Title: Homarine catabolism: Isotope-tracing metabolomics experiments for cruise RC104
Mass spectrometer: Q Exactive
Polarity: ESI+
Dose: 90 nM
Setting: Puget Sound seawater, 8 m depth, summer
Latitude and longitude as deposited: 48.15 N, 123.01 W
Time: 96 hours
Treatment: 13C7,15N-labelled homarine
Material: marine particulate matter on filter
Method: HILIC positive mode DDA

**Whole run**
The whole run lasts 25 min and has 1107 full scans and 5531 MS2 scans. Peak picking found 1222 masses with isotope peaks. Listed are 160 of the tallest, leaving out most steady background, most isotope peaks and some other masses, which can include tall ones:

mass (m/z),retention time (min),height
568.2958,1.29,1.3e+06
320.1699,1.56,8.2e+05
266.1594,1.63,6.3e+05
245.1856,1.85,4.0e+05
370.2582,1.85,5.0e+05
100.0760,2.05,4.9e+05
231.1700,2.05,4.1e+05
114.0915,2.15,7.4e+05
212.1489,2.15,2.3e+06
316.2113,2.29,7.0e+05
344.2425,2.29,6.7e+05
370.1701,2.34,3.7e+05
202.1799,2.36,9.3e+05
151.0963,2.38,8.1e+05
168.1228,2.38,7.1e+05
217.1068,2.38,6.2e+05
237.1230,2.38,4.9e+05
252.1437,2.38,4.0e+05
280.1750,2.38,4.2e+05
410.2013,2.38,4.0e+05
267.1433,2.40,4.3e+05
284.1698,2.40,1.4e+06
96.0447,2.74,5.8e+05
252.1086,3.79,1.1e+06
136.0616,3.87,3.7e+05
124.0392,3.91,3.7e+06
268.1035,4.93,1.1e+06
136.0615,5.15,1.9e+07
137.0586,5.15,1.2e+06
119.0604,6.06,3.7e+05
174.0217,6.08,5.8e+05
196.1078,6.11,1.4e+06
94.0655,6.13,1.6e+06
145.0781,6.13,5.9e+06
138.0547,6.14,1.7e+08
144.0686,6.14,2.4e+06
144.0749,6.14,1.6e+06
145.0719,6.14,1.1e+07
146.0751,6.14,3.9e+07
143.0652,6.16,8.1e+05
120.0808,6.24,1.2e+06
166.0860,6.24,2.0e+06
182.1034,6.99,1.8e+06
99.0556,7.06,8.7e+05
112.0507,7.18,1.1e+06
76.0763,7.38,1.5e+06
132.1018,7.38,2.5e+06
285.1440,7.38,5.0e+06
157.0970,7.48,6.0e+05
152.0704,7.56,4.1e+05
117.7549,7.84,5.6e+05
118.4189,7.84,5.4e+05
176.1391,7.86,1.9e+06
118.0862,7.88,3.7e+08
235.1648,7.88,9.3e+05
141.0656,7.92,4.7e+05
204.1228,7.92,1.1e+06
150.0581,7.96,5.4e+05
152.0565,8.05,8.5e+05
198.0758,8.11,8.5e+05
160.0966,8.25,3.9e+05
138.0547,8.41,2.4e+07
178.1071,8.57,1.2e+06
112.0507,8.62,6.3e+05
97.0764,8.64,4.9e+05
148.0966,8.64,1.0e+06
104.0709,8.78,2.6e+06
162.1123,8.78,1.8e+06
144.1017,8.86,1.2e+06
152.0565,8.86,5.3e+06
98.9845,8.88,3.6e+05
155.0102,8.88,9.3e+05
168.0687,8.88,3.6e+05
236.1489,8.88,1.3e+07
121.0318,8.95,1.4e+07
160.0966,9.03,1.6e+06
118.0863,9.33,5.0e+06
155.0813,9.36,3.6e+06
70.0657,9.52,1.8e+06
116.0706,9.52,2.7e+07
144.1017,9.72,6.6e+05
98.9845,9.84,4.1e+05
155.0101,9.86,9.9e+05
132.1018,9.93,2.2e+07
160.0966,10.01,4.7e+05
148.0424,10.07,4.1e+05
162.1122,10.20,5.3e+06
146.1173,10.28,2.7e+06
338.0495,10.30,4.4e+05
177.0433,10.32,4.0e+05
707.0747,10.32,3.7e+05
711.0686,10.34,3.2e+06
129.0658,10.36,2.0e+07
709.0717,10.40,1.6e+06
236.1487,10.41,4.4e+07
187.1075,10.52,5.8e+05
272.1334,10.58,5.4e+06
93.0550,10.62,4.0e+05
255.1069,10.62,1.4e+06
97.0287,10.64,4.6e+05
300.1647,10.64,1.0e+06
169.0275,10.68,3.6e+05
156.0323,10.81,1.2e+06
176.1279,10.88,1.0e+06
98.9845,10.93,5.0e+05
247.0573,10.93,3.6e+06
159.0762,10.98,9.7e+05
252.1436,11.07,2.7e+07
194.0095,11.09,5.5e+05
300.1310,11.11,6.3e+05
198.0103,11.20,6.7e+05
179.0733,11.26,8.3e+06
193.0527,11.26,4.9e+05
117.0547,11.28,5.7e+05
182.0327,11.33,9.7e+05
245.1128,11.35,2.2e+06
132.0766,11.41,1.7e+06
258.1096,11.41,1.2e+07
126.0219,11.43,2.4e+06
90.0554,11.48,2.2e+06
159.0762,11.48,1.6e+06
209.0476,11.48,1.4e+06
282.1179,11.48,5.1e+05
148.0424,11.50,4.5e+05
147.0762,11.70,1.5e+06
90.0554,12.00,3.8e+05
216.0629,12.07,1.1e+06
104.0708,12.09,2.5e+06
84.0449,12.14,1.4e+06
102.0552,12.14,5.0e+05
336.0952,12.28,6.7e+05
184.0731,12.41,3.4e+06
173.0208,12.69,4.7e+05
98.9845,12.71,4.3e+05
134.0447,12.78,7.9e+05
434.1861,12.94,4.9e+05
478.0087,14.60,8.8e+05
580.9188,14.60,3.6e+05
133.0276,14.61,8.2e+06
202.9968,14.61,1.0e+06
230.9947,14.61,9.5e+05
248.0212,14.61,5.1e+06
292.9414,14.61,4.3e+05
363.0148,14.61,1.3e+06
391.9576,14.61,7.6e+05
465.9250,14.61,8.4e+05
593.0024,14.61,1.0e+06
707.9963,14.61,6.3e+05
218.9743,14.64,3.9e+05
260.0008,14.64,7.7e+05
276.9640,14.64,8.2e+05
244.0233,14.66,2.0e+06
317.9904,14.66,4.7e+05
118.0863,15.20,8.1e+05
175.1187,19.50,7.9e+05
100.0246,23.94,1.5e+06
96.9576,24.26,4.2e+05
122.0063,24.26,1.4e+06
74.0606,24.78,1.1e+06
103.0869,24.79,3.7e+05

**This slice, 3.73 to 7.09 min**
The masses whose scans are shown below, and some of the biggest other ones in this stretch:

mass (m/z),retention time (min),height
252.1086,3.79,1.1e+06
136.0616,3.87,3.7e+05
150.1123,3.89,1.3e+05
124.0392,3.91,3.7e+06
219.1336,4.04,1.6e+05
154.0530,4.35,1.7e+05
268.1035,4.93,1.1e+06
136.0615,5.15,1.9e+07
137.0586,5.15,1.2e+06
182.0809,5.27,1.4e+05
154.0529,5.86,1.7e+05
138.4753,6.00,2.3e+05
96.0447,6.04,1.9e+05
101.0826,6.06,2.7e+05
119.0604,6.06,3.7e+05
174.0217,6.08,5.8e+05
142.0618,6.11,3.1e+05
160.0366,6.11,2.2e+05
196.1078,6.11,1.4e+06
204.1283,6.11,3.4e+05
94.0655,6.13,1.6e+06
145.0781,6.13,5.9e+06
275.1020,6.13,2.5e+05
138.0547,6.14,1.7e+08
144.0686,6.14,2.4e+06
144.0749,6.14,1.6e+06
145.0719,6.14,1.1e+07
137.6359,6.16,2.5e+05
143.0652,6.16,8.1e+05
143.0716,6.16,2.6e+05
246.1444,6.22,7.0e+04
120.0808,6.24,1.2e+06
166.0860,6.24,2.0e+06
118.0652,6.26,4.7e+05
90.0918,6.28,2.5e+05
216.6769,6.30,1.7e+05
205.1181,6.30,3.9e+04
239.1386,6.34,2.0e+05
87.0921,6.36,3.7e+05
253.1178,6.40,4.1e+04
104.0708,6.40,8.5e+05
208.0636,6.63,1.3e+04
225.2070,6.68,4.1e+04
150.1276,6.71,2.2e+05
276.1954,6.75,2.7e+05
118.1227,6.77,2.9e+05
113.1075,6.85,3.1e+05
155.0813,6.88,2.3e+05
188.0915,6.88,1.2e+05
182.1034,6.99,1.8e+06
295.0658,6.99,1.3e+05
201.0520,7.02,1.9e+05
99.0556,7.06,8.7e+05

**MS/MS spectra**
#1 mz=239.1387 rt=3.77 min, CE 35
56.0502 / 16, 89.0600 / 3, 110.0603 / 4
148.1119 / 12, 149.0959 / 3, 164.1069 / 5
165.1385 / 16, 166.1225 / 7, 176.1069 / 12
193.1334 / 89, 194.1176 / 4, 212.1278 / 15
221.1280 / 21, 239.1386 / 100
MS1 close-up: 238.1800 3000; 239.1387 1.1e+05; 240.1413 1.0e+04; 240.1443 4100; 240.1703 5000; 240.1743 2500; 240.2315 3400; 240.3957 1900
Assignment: The ion is C12H19N2O3+. Likely class: Carboxylic acids and derivatives.
Fragment ions: 56.0502 C3H6N+; 110.0603 C6H8NO+; 148.1119 C10H14N+ (C2H5NO3 lost); 164.1069 C10H14NO+ (C2H5NO2 lost); 165.1385 C10H17N2+ (C2H2O3 lost); 166.1225 C10H16NO+ (C2H3NO2 lost); 176.1069 C11H14NO+ (CH5NO2 lost); 193.1334 C11H17N2O+ (CH2O2 lost); 194.1176 C11H16NO2+ (CH3NO lost); 212.1278 C11H18NO3+ (HCN lost); 221.1280 C12H17N2O2+ (H2O lost); 239.1386 precursor

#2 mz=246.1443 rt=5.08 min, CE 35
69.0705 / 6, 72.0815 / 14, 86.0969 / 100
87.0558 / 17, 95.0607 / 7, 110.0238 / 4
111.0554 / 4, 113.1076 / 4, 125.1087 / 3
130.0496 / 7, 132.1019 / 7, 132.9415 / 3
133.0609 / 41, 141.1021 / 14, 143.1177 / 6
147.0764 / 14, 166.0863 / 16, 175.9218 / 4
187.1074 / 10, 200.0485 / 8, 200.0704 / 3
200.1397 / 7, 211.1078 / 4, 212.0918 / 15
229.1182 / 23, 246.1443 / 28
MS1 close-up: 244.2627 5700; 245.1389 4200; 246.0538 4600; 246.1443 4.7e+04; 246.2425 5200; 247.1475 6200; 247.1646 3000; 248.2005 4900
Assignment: Likely formula C10H19N3O4 ([M+H]+, ion C10H20N3O4+).
Fragment ions: 69.0705 C5H9+; 72.0815 C4H10N+; 86.0969 C5H12N+; 87.0558 C3H7N2O+; 95.0607 C5H7N2+; 130.0496 C5H8NO3+; 132.1019 C6H14NO2+; 133.0609 C4H9N2O3+; 141.1021 C7H13N2O+; 143.1177 C7H15N2O+; 147.0764 C5H11N2O3+ (C5H9NO lost); 166.0863 C9H12NO2+; 187.1074 C8H15N2O3+ (C2H5NO lost); 200.1397 C9H18N3O2+ (CH2O2 lost); 211.1078 C10H15N2O3+ (H2O + NH3 lost); 229.1182 C10H17N2O4+ (NH3 lost); 246.1443 precursor

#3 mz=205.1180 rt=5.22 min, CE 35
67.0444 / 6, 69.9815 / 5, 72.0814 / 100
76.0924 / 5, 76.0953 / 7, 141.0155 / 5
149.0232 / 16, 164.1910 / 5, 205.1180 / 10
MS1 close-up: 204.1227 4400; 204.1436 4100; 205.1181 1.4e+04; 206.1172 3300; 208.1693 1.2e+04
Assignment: Tentative composition C8H17N2O4+. Likely class: Carboxylic acids and derivatives.
Fragment ions: 72.0814 C4H10N+; 205.1180 precursor

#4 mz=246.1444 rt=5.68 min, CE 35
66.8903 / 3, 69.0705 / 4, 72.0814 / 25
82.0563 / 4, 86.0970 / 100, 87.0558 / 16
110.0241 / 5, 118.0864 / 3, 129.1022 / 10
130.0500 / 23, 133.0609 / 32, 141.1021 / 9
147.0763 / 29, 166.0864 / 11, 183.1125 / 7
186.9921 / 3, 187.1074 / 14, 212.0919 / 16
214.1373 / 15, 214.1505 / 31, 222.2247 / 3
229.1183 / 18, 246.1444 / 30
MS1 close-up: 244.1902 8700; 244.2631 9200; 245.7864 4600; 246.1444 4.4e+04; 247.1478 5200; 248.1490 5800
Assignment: Likely formula C10H19N3O4 ([M+H]+, ion C10H20N3O4+).
Fragment ions: 69.0705 C5H9+; 72.0814 C4H10N+; 86.0970 C5H12N+; 87.0558 C3H7N2O+; 110.0241 C5H4NO2+; 129.1022 C6H13N2O+; 130.0500 C5H8NO3+; 133.0609 C4H9N2O3+; 141.1021 C7H13N2O+; 147.0763 C5H11N2O3+ (C5H9NO lost); 166.0864 C9H12NO2+; 183.1125 C9H15N2O2+ (CH5NO2 lost); 187.1074 C8H15N2O3+ (C2H5NO lost); 229.1183 C10H17N2O4+ (NH3 lost); 246.1444 precursor

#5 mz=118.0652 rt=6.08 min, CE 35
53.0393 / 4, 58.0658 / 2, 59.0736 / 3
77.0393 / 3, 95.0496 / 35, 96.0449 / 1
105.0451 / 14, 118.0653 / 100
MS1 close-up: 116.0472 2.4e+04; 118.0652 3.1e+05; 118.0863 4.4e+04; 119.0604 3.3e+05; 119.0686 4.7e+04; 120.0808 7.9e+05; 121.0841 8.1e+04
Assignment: Tentative composition C8H8N+.

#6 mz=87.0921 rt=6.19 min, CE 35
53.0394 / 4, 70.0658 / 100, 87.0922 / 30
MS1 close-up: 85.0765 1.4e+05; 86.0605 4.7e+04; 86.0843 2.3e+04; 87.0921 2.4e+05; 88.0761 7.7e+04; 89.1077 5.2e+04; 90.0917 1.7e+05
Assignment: Likely formula C4H10N2 ([M+H]+, ion C4H11N2+).
Fragment ions: 70.0658 C4H8N+ (NH3 lost); 87.0922 precursor

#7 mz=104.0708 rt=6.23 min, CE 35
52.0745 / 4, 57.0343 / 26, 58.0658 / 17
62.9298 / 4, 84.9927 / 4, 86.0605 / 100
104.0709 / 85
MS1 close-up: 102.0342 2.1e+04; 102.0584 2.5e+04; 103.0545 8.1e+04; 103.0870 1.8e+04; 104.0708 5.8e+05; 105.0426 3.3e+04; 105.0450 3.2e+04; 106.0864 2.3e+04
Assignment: Likely 3-aminoisobutanoic acid, CC(CN)C(=O)O (C4H9NO2, [M+H]+).
Fragment ions: 57.0343 C3H5O+ (CH5NO lost); 58.0658 C3H8N+ (CH2O2 lost); 86.0605 C4H8NO+ (H2O lost); 104.0709 precursor
Candidates for C4H9NO2 [M+H]+, with the chance of each: 3-aminoisobutanoic acid, CC(CN)C(=O)O (0.80); not listed (0.20)

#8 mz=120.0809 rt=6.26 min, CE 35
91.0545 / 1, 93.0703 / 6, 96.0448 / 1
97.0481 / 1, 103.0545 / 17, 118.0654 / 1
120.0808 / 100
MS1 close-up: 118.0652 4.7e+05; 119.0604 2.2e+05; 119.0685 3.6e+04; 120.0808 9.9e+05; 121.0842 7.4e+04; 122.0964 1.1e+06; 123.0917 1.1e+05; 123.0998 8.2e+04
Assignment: The ion is C8H10N+.
Fragment ions: 91.0545 C7H7+ (CH3N lost); 93.0703 C7H9+ (HCN lost); 103.0545 C8H7+ (NH3 lost); 120.0808 precursor

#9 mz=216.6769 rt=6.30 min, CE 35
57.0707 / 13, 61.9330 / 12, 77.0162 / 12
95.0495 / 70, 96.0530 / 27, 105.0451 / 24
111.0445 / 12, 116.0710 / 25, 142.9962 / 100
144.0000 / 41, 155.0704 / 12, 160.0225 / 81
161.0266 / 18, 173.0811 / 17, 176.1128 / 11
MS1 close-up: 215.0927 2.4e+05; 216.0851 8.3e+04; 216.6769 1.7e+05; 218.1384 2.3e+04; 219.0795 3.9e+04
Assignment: No confident match or formula.

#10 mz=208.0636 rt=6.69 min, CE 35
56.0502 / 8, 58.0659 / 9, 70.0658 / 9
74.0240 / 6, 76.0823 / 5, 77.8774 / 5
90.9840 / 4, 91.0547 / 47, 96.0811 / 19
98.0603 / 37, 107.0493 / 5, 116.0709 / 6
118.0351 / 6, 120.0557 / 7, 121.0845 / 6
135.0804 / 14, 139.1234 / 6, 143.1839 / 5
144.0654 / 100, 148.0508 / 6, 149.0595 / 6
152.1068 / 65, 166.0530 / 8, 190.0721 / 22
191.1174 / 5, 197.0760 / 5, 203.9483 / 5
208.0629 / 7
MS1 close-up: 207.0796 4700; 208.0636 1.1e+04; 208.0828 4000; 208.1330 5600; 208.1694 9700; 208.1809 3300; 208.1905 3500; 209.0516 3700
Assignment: [M+H]+ of C7H13NO4S; best candidate, uncertain: N-Acetylmethionine sulfoxide, CC(=O)NC(CCS(C)=O)C(=O)O. The spectrum may be mixed.
Fragment ions: 56.0502 C3H6N+; 58.0659 C3H8N+; 70.0658 C4H8N+; 74.0240 C2H4NO2+; 91.0547 C7H7+; 96.0811 C6H10N+; 98.0603 C5H8NO+; 107.0493 C7H7O+; 116.0709 C5H10NO2+ (C2H4O2S lost); 144.0654 C6H10NO3+ (CH4OS lost); 166.0530 C5H12NO3S+ (C2H2O lost); 208.0629 precursor
Candidates for C7H13NO4S [M+H]+, with the chance of each: N-Acetylmethionine sulfoxide, CC(=O)NC(CCS(C)=O)C(=O)O (0.50); not listed (0.50)

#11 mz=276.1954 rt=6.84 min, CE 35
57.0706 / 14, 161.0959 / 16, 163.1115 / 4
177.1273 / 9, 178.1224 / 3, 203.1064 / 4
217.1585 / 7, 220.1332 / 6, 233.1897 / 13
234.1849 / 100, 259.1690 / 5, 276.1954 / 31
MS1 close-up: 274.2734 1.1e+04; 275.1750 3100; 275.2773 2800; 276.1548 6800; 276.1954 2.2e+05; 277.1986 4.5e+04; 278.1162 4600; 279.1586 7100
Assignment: The ion is C17H26NO2+.
Fragment ions: 57.0706 C4H9+; 161.0959 C11H13O+; 177.1273 C12H17O+ (C5H9NO lost); 203.1064 C13H15O2+ (C4H11N lost); 217.1585 C15H21O+ (C2H5NO lost); 220.1332 C13H18NO2+ (C4H8 lost); 233.1897 C16H25O+ (HNCO lost); 234.1849 C15H24NO+ (C2H2O lost); 259.1690 C17H23O2+ (NH3 lost); 276.1954 precursor
Candidates for C17H25NO2 [M+H]+, with the chance of each: CC(C)(C)c1cc(C2CC(=O)N2)cc(C(C)(C)C)c1O (in silico) (0.10); 3-(3,5-ditert-butyl-2-hydroxyphenyl)prop-2-enamide, CC(C)(C)c1cc(C=CC(N)=O)c(O)c(C(C)(C)C)c1 (0.03); not listed (0.87)

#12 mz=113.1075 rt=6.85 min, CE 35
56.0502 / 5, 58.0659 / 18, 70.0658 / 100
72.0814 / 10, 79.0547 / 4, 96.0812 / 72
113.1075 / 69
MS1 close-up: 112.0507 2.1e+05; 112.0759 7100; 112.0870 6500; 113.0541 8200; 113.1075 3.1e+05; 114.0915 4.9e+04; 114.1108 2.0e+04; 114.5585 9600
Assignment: Likely formula C6H12N2 ([M+H]+, ion C6H13N2+).
Fragment ions: 56.0502 C3H6N+ (C3H7N lost); 58.0659 C3H8N+ (C3H5N lost); 70.0658 C4H8N+ (C2H5N lost); 72.0814 C4H10N+ (C2H3N lost); 96.0812 C6H10N+ (NH3 lost); 113.1075 precursor

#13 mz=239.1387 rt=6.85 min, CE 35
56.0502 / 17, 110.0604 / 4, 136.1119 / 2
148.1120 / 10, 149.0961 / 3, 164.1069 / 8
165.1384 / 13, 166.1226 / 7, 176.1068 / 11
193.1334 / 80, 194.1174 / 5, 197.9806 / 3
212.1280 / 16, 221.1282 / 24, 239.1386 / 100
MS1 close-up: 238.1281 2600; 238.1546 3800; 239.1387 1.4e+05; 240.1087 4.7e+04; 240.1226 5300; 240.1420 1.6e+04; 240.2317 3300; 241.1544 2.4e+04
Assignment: The ion is C12H19N2O3+.
Fragment ions: 56.0502 C3H6N+; 110.0604 C6H8NO+; 148.1120 C10H14N+ (C2H5NO3 lost); 164.1069 C10H14NO+ (C2H5NO2 lost); 165.1384 C10H17N2+ (C2H2O3 lost); 166.1226 C10H16NO+ (C2H3NO2 lost); 176.1068 C11H14NO+ (CH5NO2 lost); 193.1334 C11H17N2O+ (CH2O2 lost); 194.1174 C11H16NO2+ (CH3NO lost); 212.1280 C11H18NO3+ (HCN lost); 221.1282 C12H17N2O2+ (H2O lost); 239.1386 precursor
Candidates for C12H18N2O3 [M+H]+, with the chance of each: O=C(O)C1C2CNCC(C2)C2CCCC(=O)N21 (0.04); 2-amino-6-(2-formyl-5-methylpyrrol-1-yl)hexanoic acid, Cc1ccc(C=O)n1CCCCC(N)C(=O)O (in silico) (0.04); O=C(O)C1CC2(CN1)CC1(CCCC1)NC2=O (0.03); not listed (0.89)

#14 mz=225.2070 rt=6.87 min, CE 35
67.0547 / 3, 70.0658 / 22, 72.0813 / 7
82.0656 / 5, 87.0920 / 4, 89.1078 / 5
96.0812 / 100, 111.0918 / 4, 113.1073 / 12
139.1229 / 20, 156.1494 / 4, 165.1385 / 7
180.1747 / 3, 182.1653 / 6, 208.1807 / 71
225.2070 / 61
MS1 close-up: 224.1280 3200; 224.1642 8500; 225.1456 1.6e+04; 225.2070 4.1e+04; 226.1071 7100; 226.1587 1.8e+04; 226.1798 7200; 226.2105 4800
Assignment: Likely formula C12H24N4 ([M+H]+, ion C12H25N4+).
Fragment ions: 70.0658 C4H8N+; 72.0813 C4H10N+; 82.0656 C5H8N+; 87.0920 C4H11N2+; 89.1078 C4H13N2+; 96.0812 C6H10N+; 113.1073 C6H13N2+; 139.1229 C8H15N2+ (C4H10N2 lost); 156.1494 C8H18N3+ (C4H7N lost); 165.1385 C10H17N2+ (C2H8N2 lost); 182.1653 C10H20N3+ (C2H5N lost); 208.1807 C12H22N3+ (NH3 lost); 225.2070 precursor
Candidates for C12H24N4 [M+H]+, with the chance of each: CC1CC2NC(C)NC3NC(C)CC(N1)C23 (0.14); 5,12-dimethyl-1,4,8,11-tetrazacyclotetradeca-4,11-diene, CC1=NCCNCCC(C)=NCCNCC1 (0.10); CC1CC2NC(C)CC3NC(C)CC(N1)N32 (0.04); not listed (0.72)

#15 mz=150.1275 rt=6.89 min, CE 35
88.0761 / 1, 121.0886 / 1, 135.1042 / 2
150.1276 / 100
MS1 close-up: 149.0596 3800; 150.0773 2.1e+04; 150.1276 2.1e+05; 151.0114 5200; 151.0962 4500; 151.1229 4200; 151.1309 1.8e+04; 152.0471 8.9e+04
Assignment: The ion is C10H16N+.
Fragment ions: 121.0886 C8H11N+•; 135.1042 C9H13N+•; 150.1276 precursor

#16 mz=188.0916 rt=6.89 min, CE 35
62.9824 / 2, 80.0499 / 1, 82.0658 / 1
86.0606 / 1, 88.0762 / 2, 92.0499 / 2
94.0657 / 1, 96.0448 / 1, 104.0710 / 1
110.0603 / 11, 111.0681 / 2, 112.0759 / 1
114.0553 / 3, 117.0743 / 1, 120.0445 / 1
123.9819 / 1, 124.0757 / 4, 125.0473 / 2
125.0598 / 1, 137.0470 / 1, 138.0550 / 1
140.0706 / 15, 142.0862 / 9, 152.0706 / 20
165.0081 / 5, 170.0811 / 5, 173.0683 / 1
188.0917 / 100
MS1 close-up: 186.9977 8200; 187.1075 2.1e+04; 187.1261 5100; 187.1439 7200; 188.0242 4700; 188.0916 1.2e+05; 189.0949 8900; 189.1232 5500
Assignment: Likely formula C8H13NO4 ([M+H]+, ion C8H14NO4+).
Fragment ions: 80.0499 C5H6N+; 82.0658 C5H8N+; 86.0606 C4H8NO+; 88.0762 C4H10NO+; 92.0499 C6H6N+; 94.0657 C6H8N+ (C2H6O4 lost); 96.0448 C5H6NO+ (C3H8O3 lost); 104.0710 C4H10NO2+ (C4H4O2 lost); 110.0603 C6H8NO+ (C2H6O3 lost); 112.0759 C6H10NO+ (C2H4O3 lost); 114.0553 C5H8NO2+ (C3H6O2 lost); 120.0445 C7H6NO+; 124.0757 C7H10NO+ (CH2O2 + H2O lost); 125.0598 C7H9O2+ (CH5NO2 lost); 138.0550 C7H8NO2+; 140.0706 C7H10NO2+ (CH4O2 lost); 142.0862 C7H12NO2+ (CH2O2 lost); 152.0706 C8H10NO2+ (2 H2O lost); 170.0811 C8H12NO3+ (H2O lost); 188.0917 precursor
Candidates for C8H13NO4 [M+H]+, with the chance of each: COC1=C(N)CC(O)(CO)CC1=O (0.48); not listed (0.52)

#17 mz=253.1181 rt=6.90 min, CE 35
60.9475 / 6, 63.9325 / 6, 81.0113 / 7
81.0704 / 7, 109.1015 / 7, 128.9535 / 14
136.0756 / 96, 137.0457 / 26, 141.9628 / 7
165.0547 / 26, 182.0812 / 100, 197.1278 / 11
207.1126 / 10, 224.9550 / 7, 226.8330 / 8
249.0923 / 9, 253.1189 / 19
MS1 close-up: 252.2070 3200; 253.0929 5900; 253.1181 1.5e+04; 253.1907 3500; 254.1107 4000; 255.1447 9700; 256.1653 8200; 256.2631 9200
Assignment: Likely formula C12H16N2O4 ([M+H]+, ion C12H17N2O4+). Likely class: Carboxylic acids and derivatives.
Fragment ions: 81.0704 C6H9+; 109.1015 C8H13+; 136.0756 C8H10NO+; 165.0547 C9H9O3+ (C3H8N2O lost); 182.0812 C9H12NO3+ (C3H5NO lost); 207.1126 C11H15N2O2+ (CH2O2 lost); 253.1189 precursor
Candidates for C12H16N2O4 [M+H]+, with the chance of each: CC(N)C(=O)NC(Cc1ccc(O)cc1)C(=O)O (0.52); H-Beta-Ala-Tyr-OH, NCCC(=O)NC(Cc1ccc(O)cc1)C(=O)O (0.03); not listed (0.45)

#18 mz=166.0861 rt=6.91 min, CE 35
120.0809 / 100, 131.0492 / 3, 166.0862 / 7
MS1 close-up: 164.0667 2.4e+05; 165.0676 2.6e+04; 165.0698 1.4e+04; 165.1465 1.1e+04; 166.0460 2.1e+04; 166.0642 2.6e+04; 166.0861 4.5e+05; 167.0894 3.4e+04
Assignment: Phenylalanine, NC(Cc1ccccc1)C(=O)O; C9H11NO2, [M+H]+. No standard was run. Likely class: Carboxylic acids and derivatives.
Fragment ions: 120.0809 C8H10N+ phenylalanine immonium; 166.0862 precursor
Candidates for C9H11NO2 [M+H]+, with the chance of each: Phenylalanine, NC(Cc1ccccc1)C(=O)O (0.93); not listed (0.07)

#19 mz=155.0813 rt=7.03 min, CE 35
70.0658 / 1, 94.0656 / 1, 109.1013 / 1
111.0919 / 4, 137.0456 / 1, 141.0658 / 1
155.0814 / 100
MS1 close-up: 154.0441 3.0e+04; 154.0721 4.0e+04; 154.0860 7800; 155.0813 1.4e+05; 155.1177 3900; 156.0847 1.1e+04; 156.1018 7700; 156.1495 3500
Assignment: Likely formula C7H10N2O2 ([M+H]+, ion C7H11N2O2+).
Fragment ions: 70.0658 C4H8N+ (C3H3NO2 lost); 94.0656 C6H8N+ (CH3NO2 lost); 111.0919 C6H11N2+ (CO2 lost); 141.0658 C6H9N2O2+ (CH2 lost); 155.0814 precursor

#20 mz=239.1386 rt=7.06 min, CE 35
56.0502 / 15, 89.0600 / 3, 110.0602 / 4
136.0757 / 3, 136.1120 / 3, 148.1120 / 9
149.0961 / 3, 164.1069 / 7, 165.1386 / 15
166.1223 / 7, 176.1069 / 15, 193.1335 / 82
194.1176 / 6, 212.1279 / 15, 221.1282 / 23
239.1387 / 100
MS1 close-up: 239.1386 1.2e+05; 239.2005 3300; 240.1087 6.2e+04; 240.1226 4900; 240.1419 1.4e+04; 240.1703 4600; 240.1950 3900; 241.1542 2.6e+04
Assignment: The ion is C12H19N2O3+.
Fragment ions: 56.0502 C3H6N+; 110.0602 C6H8NO+; 136.0757 C8H10NO+; 148.1120 C10H14N+ (C2H5NO3 lost); 149.0961 C10H13O+ (C2H6N2O2 lost); 164.1069 C10H14NO+ (C2H5NO2 lost); 165.1386 C10H17N2+ (C2H2O3 lost); 166.1223 C10H16NO+ (C2H3NO2 lost); 176.1069 C11H14NO+ (CH5NO2 lost); 193.1335 C11H17N2O+ (CH2O2 lost); 194.1176 C11H16NO2+ (CH3NO lost); 212.1279 C11H18NO3+ (HCN lost); 221.1282 C12H17N2O2+ (H2O lost); 239.1387 precursor
Candidates for C12H18N2O3 [M+H]+, with the chance of each: O=C(O)C1C2CNCC(C2)C2CCCC(=O)N21 (0.04); 2-amino-6-(2-formyl-5-methylpyrrol-1-yl)hexanoic acid, Cc1ccc(C=O)n1CCCCC(N)C(=O)O (in silico) (0.04); O=C(O)C1CC2(CN1)CC1(CCCC1)NC2=O (0.03); not listed (0.89)

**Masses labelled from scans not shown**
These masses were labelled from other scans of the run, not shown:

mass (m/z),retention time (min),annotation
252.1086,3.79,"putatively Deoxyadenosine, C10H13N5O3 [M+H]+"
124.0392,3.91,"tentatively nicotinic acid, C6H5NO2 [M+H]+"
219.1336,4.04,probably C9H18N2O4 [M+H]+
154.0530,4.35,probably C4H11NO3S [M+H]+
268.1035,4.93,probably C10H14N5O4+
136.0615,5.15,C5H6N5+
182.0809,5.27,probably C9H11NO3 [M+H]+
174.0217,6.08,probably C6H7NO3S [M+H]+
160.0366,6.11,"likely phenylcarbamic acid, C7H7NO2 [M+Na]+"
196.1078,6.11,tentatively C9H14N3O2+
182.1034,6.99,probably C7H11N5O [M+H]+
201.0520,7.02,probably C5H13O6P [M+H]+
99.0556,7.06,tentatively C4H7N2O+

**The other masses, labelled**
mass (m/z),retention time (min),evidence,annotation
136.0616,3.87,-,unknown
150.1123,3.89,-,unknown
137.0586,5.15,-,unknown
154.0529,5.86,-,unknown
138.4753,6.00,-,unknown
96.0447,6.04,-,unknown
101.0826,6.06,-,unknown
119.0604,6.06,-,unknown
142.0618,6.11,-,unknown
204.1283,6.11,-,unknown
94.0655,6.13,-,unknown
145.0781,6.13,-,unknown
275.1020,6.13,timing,probably [2M+H]+ of the molecule that gives 160.0366 (likely phenylcarbamic acid)
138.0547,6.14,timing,probably [M+H]+ of the molecule that gives 160.0366 (likely phenylcarbamic acid)
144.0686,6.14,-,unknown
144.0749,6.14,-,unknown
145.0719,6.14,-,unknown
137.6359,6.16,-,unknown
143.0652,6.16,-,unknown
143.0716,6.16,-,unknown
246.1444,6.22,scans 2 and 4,probably C10H19N3O4 [M+H]+
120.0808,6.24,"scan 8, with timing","C8H10N+, probably an in-source fragment of the molecule that gives 166.0860 (Phenylalanine)"
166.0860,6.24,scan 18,"Phenylalanine, C9H11NO2 [M+H]+"
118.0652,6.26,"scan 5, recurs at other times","tentatively C8H8N+ (perhaps background, or a peak's tail)"
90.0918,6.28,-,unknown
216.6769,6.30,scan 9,unknown
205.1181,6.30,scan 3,tentatively C8H17N2O4+
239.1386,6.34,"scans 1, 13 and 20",C12H19N2O3+
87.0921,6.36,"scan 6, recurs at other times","probably C4H10N2 [M+H]+ (perhaps background, or a peak's tail)"
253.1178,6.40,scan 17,probably C12H16N2O4 [M+H]+
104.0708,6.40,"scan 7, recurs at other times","likely 3-aminoisobutanoic acid, C4H9NO2 [M+H]+ (perhaps background, or a peak's tail)"
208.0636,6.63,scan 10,"tentatively N-Acetylmethionine sulfoxide, C7H13NO4S [M+H]+ (the spectrum may be mixed)"
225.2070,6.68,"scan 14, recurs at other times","probably C12H24N4 [M+H]+ (perhaps background, or a peak's tail)"
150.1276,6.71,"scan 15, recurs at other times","C10H16N+ (perhaps background, or a peak's tail)"
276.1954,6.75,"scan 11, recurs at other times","C17H26NO2+ (perhaps background, or a peak's tail)"
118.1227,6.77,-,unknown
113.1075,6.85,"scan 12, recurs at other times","probably C6H12N2 [M+H]+ (perhaps background, or a peak's tail)"
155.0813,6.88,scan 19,probably C7H10N2O2 [M+H]+
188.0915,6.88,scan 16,probably C8H13NO4 [M+H]+
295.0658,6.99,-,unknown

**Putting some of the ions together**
- At 6.11 min, 3 masses probably come from one molecule, likely phenylcarbamic acid (C7H7NO2): 160.0366 [M+Na]+, 138.0547 [M+H]+ and 275.1020 [2M+H]+.
- At 6.24 min, 2 masses probably come from one molecule, Phenylalanine (C9H11NO2): 166.0860 [M+H]+ and 120.0808 fragment.